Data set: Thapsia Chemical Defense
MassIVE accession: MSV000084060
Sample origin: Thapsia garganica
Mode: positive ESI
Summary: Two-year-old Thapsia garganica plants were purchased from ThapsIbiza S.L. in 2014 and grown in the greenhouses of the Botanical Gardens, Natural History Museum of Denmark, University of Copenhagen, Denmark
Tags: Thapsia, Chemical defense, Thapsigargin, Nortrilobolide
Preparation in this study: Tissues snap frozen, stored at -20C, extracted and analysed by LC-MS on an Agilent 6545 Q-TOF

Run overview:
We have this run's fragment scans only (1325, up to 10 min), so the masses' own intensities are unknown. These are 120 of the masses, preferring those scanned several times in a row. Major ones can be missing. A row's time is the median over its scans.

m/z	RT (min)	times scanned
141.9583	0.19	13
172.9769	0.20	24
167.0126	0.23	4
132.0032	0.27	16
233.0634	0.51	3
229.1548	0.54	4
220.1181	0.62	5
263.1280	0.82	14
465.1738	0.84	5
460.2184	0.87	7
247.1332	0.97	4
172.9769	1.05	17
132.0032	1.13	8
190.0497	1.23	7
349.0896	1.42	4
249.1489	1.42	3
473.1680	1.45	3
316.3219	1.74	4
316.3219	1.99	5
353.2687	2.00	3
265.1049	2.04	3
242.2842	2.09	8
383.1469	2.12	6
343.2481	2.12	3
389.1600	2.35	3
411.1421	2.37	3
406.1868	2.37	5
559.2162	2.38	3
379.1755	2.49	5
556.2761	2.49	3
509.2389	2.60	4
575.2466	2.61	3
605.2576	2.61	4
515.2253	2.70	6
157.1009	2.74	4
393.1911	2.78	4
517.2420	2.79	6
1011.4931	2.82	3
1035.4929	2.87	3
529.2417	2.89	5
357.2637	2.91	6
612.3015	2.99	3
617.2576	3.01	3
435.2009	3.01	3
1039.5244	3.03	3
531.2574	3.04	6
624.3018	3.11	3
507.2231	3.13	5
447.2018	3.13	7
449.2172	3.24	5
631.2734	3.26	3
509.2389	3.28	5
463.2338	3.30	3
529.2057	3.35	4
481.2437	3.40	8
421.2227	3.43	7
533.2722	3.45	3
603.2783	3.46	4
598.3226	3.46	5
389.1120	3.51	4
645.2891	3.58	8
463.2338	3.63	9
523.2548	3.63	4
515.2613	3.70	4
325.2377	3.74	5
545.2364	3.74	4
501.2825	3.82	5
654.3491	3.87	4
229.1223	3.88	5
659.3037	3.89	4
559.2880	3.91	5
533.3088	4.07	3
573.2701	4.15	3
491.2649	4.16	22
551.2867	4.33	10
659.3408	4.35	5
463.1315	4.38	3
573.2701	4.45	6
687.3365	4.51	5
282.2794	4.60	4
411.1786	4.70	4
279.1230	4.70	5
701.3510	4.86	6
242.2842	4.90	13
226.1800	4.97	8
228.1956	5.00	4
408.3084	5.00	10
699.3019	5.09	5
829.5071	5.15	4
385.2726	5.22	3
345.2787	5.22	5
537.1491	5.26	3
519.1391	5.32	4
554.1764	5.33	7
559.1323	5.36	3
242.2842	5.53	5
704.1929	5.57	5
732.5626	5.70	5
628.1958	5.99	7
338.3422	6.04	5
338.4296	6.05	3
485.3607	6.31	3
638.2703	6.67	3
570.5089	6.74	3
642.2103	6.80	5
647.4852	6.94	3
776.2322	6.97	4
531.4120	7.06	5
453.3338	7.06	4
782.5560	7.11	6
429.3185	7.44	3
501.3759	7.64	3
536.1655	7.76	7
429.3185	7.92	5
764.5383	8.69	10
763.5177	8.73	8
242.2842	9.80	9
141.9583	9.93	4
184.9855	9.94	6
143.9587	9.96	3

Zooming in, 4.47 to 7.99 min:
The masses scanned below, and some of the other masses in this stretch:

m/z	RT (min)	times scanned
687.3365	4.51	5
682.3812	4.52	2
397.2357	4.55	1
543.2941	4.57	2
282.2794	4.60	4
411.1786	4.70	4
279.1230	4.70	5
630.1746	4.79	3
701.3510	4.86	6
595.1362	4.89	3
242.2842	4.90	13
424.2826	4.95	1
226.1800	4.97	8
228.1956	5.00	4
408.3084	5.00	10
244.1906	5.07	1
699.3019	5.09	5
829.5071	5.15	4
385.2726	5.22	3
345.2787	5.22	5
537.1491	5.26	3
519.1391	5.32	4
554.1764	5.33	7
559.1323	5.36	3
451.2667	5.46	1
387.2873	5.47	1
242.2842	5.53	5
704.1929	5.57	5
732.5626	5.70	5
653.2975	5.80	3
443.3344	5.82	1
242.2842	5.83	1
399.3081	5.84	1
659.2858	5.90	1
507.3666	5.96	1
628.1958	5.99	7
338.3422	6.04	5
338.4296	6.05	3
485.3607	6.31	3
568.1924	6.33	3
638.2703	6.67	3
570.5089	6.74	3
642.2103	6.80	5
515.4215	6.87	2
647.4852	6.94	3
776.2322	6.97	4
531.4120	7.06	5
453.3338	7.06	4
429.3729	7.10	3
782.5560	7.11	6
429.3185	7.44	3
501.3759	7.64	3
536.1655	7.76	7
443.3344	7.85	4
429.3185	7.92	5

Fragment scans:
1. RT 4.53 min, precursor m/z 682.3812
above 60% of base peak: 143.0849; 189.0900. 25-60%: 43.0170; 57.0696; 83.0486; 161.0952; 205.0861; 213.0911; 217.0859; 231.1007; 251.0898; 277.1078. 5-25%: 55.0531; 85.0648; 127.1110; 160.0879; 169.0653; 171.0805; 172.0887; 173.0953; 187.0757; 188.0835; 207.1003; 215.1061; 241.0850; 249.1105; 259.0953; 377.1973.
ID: [M+NH4]+ of C35H52O12; a weak lead is CC=C(C)C(=O)OC1C(C)=C2C(C1OC(=O)CCCCCCC)C(C)(OC(C)=O)CC(OC(=O)C(C)CC)C1(O)C2OC(=O)C1(C)O or something close to it. Likely class: Carboxylic acids and derivatives.
Fragment ions:
377.1973 C21H29O6+
277.1078 C15H17O5+
259.0953 C15H15O4+
251.0898 C13H15O5+
249.1105 C14H17O4+
241.0850 C15H13O3+
231.1007 C14H15O3+
217.0859 C13H13O3+
215.1061 C14H15O2+
213.0911 C14H13O2+
207.1003 C12H15O3+
205.0861 C12H13O3+
189.0900 C12H13O2+
188.0835 C12H12O2+•
187.0757 C12H11O2+
173.0953 C12H13O+
171.0805 C12H11O+
169.0653 C12H9O+
161.0952 C11H13O+
160.0879 C11H12O+•
143.0849 C11H11+
127.1110 C8H15O+
85.0648 C5H9O+
83.0486 C5H7O+
57.0696 C4H9+
55.0531 C4H7+
43.0170 C2H3O+
Possible structures for C35H52O12 [M+NH4]+ (probability):
CC=C(C)C(=O)OC1C(C)=C2C(C1OC(=O)CCCCCCC)C(C)(OC(C)=O)CC(OC(=O)C(C)CC)C1(O)C2OC(=O)C1(C)O: 0.07
CC=C(C)C(=O)OC1C(C)=C2C(C1OC(=O)CCCC(C)CC)C(C)(OC(C)=O)CC(OC(=O)C(C)CC)C1(O)C2OC(=O)C1(C)O: 0.04
not listed: 0.89

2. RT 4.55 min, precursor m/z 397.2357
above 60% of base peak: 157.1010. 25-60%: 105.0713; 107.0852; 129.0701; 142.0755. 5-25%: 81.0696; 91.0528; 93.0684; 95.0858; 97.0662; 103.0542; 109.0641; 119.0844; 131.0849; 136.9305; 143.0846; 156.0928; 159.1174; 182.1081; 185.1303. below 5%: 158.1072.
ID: Tentative composition C25H33O4+.
Fragment ions:
182.1081 C14H14+•
159.1174 C12H15+
157.1010 C12H13+
143.0846 C11H11+
131.0849 C10H11+
129.0701 C10H9+
119.0844 C9H11+
109.0641 C7H9O+
107.0852 C8H11+
103.0542 C8H7+
95.0858 C7H11+
91.0528 C7H7+
81.0696 C6H9+

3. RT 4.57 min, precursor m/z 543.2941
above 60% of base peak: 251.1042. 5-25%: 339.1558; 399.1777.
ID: Formula candidates: C24H48O11P+ 0.21. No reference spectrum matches.

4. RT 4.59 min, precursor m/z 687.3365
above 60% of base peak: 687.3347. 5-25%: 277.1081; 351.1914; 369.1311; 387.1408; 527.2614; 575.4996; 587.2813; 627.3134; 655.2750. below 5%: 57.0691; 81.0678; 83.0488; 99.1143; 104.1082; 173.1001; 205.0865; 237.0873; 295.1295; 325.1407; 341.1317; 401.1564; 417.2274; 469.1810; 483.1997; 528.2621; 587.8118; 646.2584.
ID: Comes out with scan 1, and the two masses fit one molecule, C35H52O12, as [M+NH4]+ there and [M+Na]+ here. That would make the ion C35H52NaO12+.
Fragment ions:
687.3347 precursor
483.1997 C25H32NaO8+
469.1810 C24H30NaO8+
417.2274 C24H33O6+
351.1914 C21H28NaO3+
341.1317 C27H17+
295.1295 C17H20NaO3+
277.1081 C15H17O5+
237.0873 C14H14NaO2+
205.0865 C12H13O3+
83.0488 C5H7O+
57.0691 C4H9+
Possible structures for C35H52O12 [M+Na]+ (probability):
CC=C(C)C(=O)OC1C(C)=C2C(C1OC(=O)CCCCCCC)C(C)(OC(C)=O)CC(OC(=O)C(C)CC)C1(O)C2OC(=O)C1(C)O: 0.09
CC=C(C)C(=O)OC1C(C)=C2C(C1OC(=O)CCCCC(C)CC)C(C)(OC(C)=O)CC(OC(=O)CCC)C1(O)C2OC(=O)C1(C)O (in silico): 0.08
CC=C(C)C(=O)OC1C(C)=C2C(C1OC(=O)CCCC(C)CC)C(C)(OC(C)=O)CC(OC(=O)C(C)CC)C1(O)C2OC(=O)C1(C)O: 0.05
not listed: 0.78

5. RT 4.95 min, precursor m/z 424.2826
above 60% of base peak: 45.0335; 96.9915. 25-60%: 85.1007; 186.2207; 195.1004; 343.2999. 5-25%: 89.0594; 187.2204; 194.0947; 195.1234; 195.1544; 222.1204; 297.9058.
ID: Fragments with one fitting formula: 89.0594 C4H9O2+, 85.1007 C6H13+, 45.0335 C2H5O+. Formula candidates: C20H43NO6P+ 0.43. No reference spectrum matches.

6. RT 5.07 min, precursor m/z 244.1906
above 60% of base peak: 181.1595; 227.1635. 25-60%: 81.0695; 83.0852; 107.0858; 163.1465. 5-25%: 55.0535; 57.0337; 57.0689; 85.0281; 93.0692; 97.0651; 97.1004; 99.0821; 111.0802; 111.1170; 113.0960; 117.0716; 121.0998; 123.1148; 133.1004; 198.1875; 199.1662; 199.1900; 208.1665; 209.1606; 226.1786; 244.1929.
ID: The ion is C13H26NO3+.
Fragment ions:
244.1929 precursor
227.1635 C13H23O3+ (NH3 lost)
226.1786 C13H24NO2+ (H2O lost)
181.1595 C12H21O+ (CH5NO2 lost)
163.1465 C12H19+
133.1004 C10H13+
121.0998 C9H13+
113.0960 C7H13O+
111.1170 C8H15+
111.0802 C7H11O+
107.0858 C8H11+
97.1004 C7H13+
97.0651 C6H9O+
93.0692 C7H9+
85.0281 C4H5O2+
83.0852 C6H11+
81.0695 C6H9+
57.0689 C4H9+
57.0337 C3H5O+
55.0535 C4H7+
Possible structures for C13H25NO3 [M+H]+ (probability):
13-amino-13-oxotridecanoic acid, NC(=O)CCCCCCCCCCCC(=O)O (in silico): 0.11
not listed: 0.89

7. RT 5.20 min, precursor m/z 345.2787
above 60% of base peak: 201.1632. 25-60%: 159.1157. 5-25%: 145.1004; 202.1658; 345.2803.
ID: The ion is C23H37O2+.
Fragment ions:
345.2803 precursor
201.1632 C15H21+
159.1157 C12H15+
145.1004 C11H13+

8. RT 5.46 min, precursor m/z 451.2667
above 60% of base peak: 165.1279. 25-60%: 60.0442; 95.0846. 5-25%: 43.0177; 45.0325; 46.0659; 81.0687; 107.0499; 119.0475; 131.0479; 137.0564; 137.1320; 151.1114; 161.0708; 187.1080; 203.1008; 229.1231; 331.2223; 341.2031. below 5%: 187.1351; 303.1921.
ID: Fragments with one fitting formula: 165.1279 C11H17O+, 137.1320 C10H17+, 107.0499 C7H7O+, 60.0442 C2H6NO+, 46.0659 C2H8N+, 45.0325 C2H5O+, 43.0177 C2H3O+. Formula: undetermined. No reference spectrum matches.

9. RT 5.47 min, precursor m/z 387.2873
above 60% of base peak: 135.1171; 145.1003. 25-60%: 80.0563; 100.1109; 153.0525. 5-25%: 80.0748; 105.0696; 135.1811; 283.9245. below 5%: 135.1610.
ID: A weak lead: MG O-20:4, C23H40O3, [M+Na]+.
Fragment ions:
153.0525 C6H10NaO3+
145.1003 C11H13+
135.1171 C10H15+
105.0696 C8H9+

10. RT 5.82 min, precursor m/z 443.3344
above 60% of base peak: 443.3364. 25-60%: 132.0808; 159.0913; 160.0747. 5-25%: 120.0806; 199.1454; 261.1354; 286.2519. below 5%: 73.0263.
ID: Tentative composition C23H48NaO6+. This scan alone may not settle the call.

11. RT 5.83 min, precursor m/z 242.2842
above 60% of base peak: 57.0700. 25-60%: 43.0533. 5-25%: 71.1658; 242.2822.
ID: The ion is C16H36N+. Likely class: Organonitrogen compounds.
Fragment ions:
242.2822 precursor
57.0700 C4H9+
43.0533 C3H7+

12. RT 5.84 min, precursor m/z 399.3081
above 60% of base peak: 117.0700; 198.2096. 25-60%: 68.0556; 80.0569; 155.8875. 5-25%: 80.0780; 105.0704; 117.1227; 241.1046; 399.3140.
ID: Tentative composition C21H44NaO5+. This scan alone may not settle the call. Some main peaks are unassigned, so the spectrum may be mixed.

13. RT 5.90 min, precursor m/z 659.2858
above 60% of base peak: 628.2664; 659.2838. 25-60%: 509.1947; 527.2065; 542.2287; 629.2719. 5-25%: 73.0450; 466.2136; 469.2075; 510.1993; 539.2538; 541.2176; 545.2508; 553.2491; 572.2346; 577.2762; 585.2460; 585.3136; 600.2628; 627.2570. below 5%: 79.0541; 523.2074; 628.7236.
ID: Tentative composition C37H40N4NaO6+. Likely class: Tetrapyrroles and derivatives.
Fragment ions:
659.2838 precursor
629.2719 C36H38N4NaO5+ (CH2O lost)
628.2664 C36H37N4NaO5+•
627.2570 C36H36N4NaO5+ (CH4O lost)
541.2176 C32H30N4NaO3+
79.0541 C6H7+
Possible structures for C37H40N4O6 [M+Na]+ (probability):
C=CC1=C(C)C2=CC3=NC(=C(CC(=O)OC)C4=NC(=CC5=NC(=CC1=N2)C(C)=C5CC)C(C)=C4C(=O)OC)C(CCC(=O)OC)C3C: 0.19
C=Cc1c2[nH]c(c1C)C=C1NC(=C3c4[nH]c(c(C)c4C(=O)C3C(=O)OC)C=c3[nH]c(c(C=O)c3CC)=C2)C(CCC(=O)OCC)C1C: 0.19
not listed: 0.62

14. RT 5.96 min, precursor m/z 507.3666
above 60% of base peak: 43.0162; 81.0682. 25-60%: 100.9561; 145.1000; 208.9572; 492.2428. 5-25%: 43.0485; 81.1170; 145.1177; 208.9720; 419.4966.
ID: The ion is C28H52NaO6+. This scan alone may not settle the call.

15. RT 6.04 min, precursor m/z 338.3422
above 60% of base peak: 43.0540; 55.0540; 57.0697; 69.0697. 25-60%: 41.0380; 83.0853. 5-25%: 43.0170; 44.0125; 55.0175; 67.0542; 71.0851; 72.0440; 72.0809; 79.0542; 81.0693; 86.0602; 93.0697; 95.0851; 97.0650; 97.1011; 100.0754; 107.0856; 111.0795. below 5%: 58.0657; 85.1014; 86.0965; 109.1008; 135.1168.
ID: A weak lead: FA 22:1 amide, C22H43NO, [M+H]+.
Fragment ions:
135.1168 C10H15+
111.0795 C7H11O+
109.1008 C8H13+
107.0856 C8H11+
100.0754 C5H10NO+
97.1011 C7H13+
97.0650 C6H9O+
95.0851 C7H11+
93.0697 C7H9+
86.0965 C5H12N+
86.0602 C4H8NO+
85.1014 C6H13+
83.0853 C6H11+
81.0693 C6H9+
79.0542 C6H7+
72.0809 C4H10N+
72.0440 C3H6NO+
71.0851 C5H11+
69.0697 C5H9+
67.0542 C5H7+
58.0657 C3H8N+
57.0697 C4H9+
55.0540 C4H7+
55.0175 C3H3O+
44.0125 CH2NO+
43.0540 C3H7+
43.0170 C2H3O+
41.0380 C3H5+

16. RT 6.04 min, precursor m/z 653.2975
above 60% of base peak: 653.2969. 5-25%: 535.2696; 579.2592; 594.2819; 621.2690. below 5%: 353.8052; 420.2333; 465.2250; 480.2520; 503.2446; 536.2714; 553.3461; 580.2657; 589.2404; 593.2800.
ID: Likely formula C37H40N4O7 ([M+H]+, ion C37H41N4O7+). Likely class: Tetrapyrroles and derivatives.
Fragment ions:
653.2969 precursor
621.2690 C36H37N4O6+ (CH4O lost)
589.2404 C35H33N4O5+
580.2657 C36H38NO6+ (CH3N3O lost)
579.2592 C34H35N4O5+ (C3H6O2 lost)
480.2520 C32H34NO3+
420.2333 C30H30NO+
Possible structures for C37H40N4O7 [M+H]+ (probability):
C=Cc1c(C)c2cc3nc(c4c5nc(cc6[nH]c(cc1[nH]2)c(C)c6CC)C(C)=C5C(=O)OC4(OC)C(=O)OC)C(CCC(=O)OC)C3C: 0.16
C=Cc1c2[nH]c(c1C)C=C1N=C(C(=C(O)C(=O)OC)C3=NC(=CC4=NC(=C2)C(C)=C4CC)C(C)=C3C(=O)OC)C(CCC(=O)OC)C1C: 0.07
C=CC1=C(C)C2=NC1=CC1=NC(=C(CC)C1=CO)C=C1N=C(C(CC(=O)OC)=C3NC(=C2)C(C)C3CCC(=O)OC)C(C(=O)OC)=C1C: 0.04
not listed: 0.73

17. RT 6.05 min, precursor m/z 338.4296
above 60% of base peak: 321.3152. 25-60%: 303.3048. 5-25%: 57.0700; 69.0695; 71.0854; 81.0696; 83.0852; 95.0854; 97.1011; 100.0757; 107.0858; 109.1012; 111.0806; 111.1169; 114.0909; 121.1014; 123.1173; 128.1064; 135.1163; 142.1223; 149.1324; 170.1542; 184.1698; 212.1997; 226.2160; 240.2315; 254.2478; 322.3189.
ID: Fragments with one fitting formula: 135.1163 C10H15+, 123.1173 C9H15+, 121.1014 C9H13+, 111.1169 C8H15+, 109.1012 C8H13+, 107.0858 C8H11+, 97.1011 C7H13+, 95.0854 C7H11+, 83.0852 C6H11+, 81.0696 C6H9+, 71.0854 C5H11+, 69.0695 C5H9+, 57.0700 C4H9+. Formula: undetermined. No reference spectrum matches.

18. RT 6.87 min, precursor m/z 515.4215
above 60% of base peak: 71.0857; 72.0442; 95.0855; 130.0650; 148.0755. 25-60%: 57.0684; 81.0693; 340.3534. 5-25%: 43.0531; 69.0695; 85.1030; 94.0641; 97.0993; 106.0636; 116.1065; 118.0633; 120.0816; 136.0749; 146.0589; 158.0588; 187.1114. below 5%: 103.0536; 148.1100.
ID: Likely formula C32H54N2O3 ([M+H]+, ion C32H55N2O3+).
Fragment ions:
187.1114 C13H15O+
158.0588 C10H8NO+
148.0755 C9H10NO+
146.0589 C9H8NO+
136.0749 C8H10NO+
130.0650 C9H8N+
120.0816 C8H10N+
116.1065 C6H14NO+
103.0536 C8H7+
95.0855 C7H11+
94.0641 C6H8N+
81.0693 C6H9+
72.0442 C3H6NO+
71.0857 C5H11+
69.0695 C5H9+
43.0531 C3H7+

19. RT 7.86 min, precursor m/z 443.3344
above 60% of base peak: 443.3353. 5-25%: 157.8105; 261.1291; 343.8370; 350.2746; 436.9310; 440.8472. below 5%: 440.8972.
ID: Tentative composition C23H48NaO6+. This scan alone may not settle the call.

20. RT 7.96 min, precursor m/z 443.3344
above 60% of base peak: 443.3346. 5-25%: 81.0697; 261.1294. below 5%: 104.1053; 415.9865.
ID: Tentative composition C23H48NaO6+. This scan alone may not settle the call.
Fragment ions:
443.3346 precursor
261.1294 C10H22NaO6+
81.0697 C6H9+
Possible structures for C23H48O6 [M+Na]+ (probability):
2-[2-[2-[2-(2-tridecoxyethoxy)ethoxy]ethoxy]ethoxy]ethanol, CCCCCCCCCCCCCOCCOCCOCCOCCOCCO: 0.22
CCCCCCCCCC(CCC)OCCOCCOCCOCCOCCO: 0.05
CC(C)CCCCCCCCCCOCCOCCOCCOCCOCCO: 0.03
CCCCCCCCC(CCCC)OCCOCCOCCOCCOCCO: 0.03
CCCCCCCC(CCCCC)OCCOCCOCCOCCOCCO: 0.03
not listed: 0.64

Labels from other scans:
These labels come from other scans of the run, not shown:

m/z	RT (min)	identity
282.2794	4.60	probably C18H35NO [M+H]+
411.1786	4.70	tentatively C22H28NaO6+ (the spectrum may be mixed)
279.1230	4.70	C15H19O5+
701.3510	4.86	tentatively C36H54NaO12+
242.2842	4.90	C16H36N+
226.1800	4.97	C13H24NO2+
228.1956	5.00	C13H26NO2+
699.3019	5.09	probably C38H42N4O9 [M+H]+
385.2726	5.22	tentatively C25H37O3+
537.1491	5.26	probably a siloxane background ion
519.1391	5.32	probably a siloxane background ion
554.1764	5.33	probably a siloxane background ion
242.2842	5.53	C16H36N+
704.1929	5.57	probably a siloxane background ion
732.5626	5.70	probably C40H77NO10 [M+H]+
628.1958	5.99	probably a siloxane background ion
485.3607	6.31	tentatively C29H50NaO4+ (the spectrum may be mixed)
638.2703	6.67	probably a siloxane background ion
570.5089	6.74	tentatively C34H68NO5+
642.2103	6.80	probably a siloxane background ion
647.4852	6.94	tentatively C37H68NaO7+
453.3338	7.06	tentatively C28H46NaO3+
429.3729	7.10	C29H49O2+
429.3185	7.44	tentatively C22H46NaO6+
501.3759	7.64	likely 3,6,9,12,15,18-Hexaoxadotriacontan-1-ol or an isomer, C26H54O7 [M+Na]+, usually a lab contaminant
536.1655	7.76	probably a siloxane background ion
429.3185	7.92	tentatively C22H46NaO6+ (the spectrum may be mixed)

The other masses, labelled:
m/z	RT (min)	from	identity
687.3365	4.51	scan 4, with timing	probably [M+Na]+ of the molecule that gives 682.3812 (C35H52O12)
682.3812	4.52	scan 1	tentatively CC=C(C)C(=O)OC1C(C)=C2C(C1OC(=O)CCCCCCC)C(C)(OC(C)=O)CC(OC(=O)C(C)CC)C1(O)C2OC(=O)C1(C)O or an isomer, C35H52O12 [M+NH4]+
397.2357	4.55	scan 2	tentatively C25H33O4+
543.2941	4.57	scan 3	unlabelled
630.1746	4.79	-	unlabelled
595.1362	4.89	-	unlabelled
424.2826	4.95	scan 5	unlabelled
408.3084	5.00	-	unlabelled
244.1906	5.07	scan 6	C13H26NO3+
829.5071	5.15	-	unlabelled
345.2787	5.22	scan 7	C23H37O2+
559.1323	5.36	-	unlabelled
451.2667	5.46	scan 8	unlabelled
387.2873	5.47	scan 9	tentatively MG O-20:4, C23H40O3 [M+Na]+
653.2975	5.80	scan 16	probably C37H40N4O7 [M+H]+
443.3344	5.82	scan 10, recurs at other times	tentatively C23H48NaO6+ (perhaps background, or a peak's tail)
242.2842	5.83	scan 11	C16H36N+
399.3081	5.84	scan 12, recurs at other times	tentatively C21H44NaO5+ (the spectrum may be mixed) (perhaps background, or a peak's tail)
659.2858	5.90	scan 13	tentatively C37H40N4NaO6+
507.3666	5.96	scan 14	probably C28H52NaO6+
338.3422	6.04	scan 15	tentatively FA 22:1 amide, C22H43NO [M+H]+, usually a lab contaminant
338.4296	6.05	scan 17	unlabelled
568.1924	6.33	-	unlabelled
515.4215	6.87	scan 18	probably C32H54N2O3 [M+H]+
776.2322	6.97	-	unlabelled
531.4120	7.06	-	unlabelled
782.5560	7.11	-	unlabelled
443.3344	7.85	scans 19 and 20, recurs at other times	tentatively C23H48NaO6+ (perhaps background, or a peak's tail)

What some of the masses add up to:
- At 4.52 min, 2 masses probably come from one molecule, tentatively CC=C(C)C(=O)OC1C(C)=C2C(C1OC(=O)CCCCCCC)C(C)(OC(C)=O)CC(OC(=O)C(C)CC)C1(O)C2OC(=O)C1(C)O or an isomer (C35H52O12): 682.3812 [M+NH4]+ and 687.3365 [M+Na]+.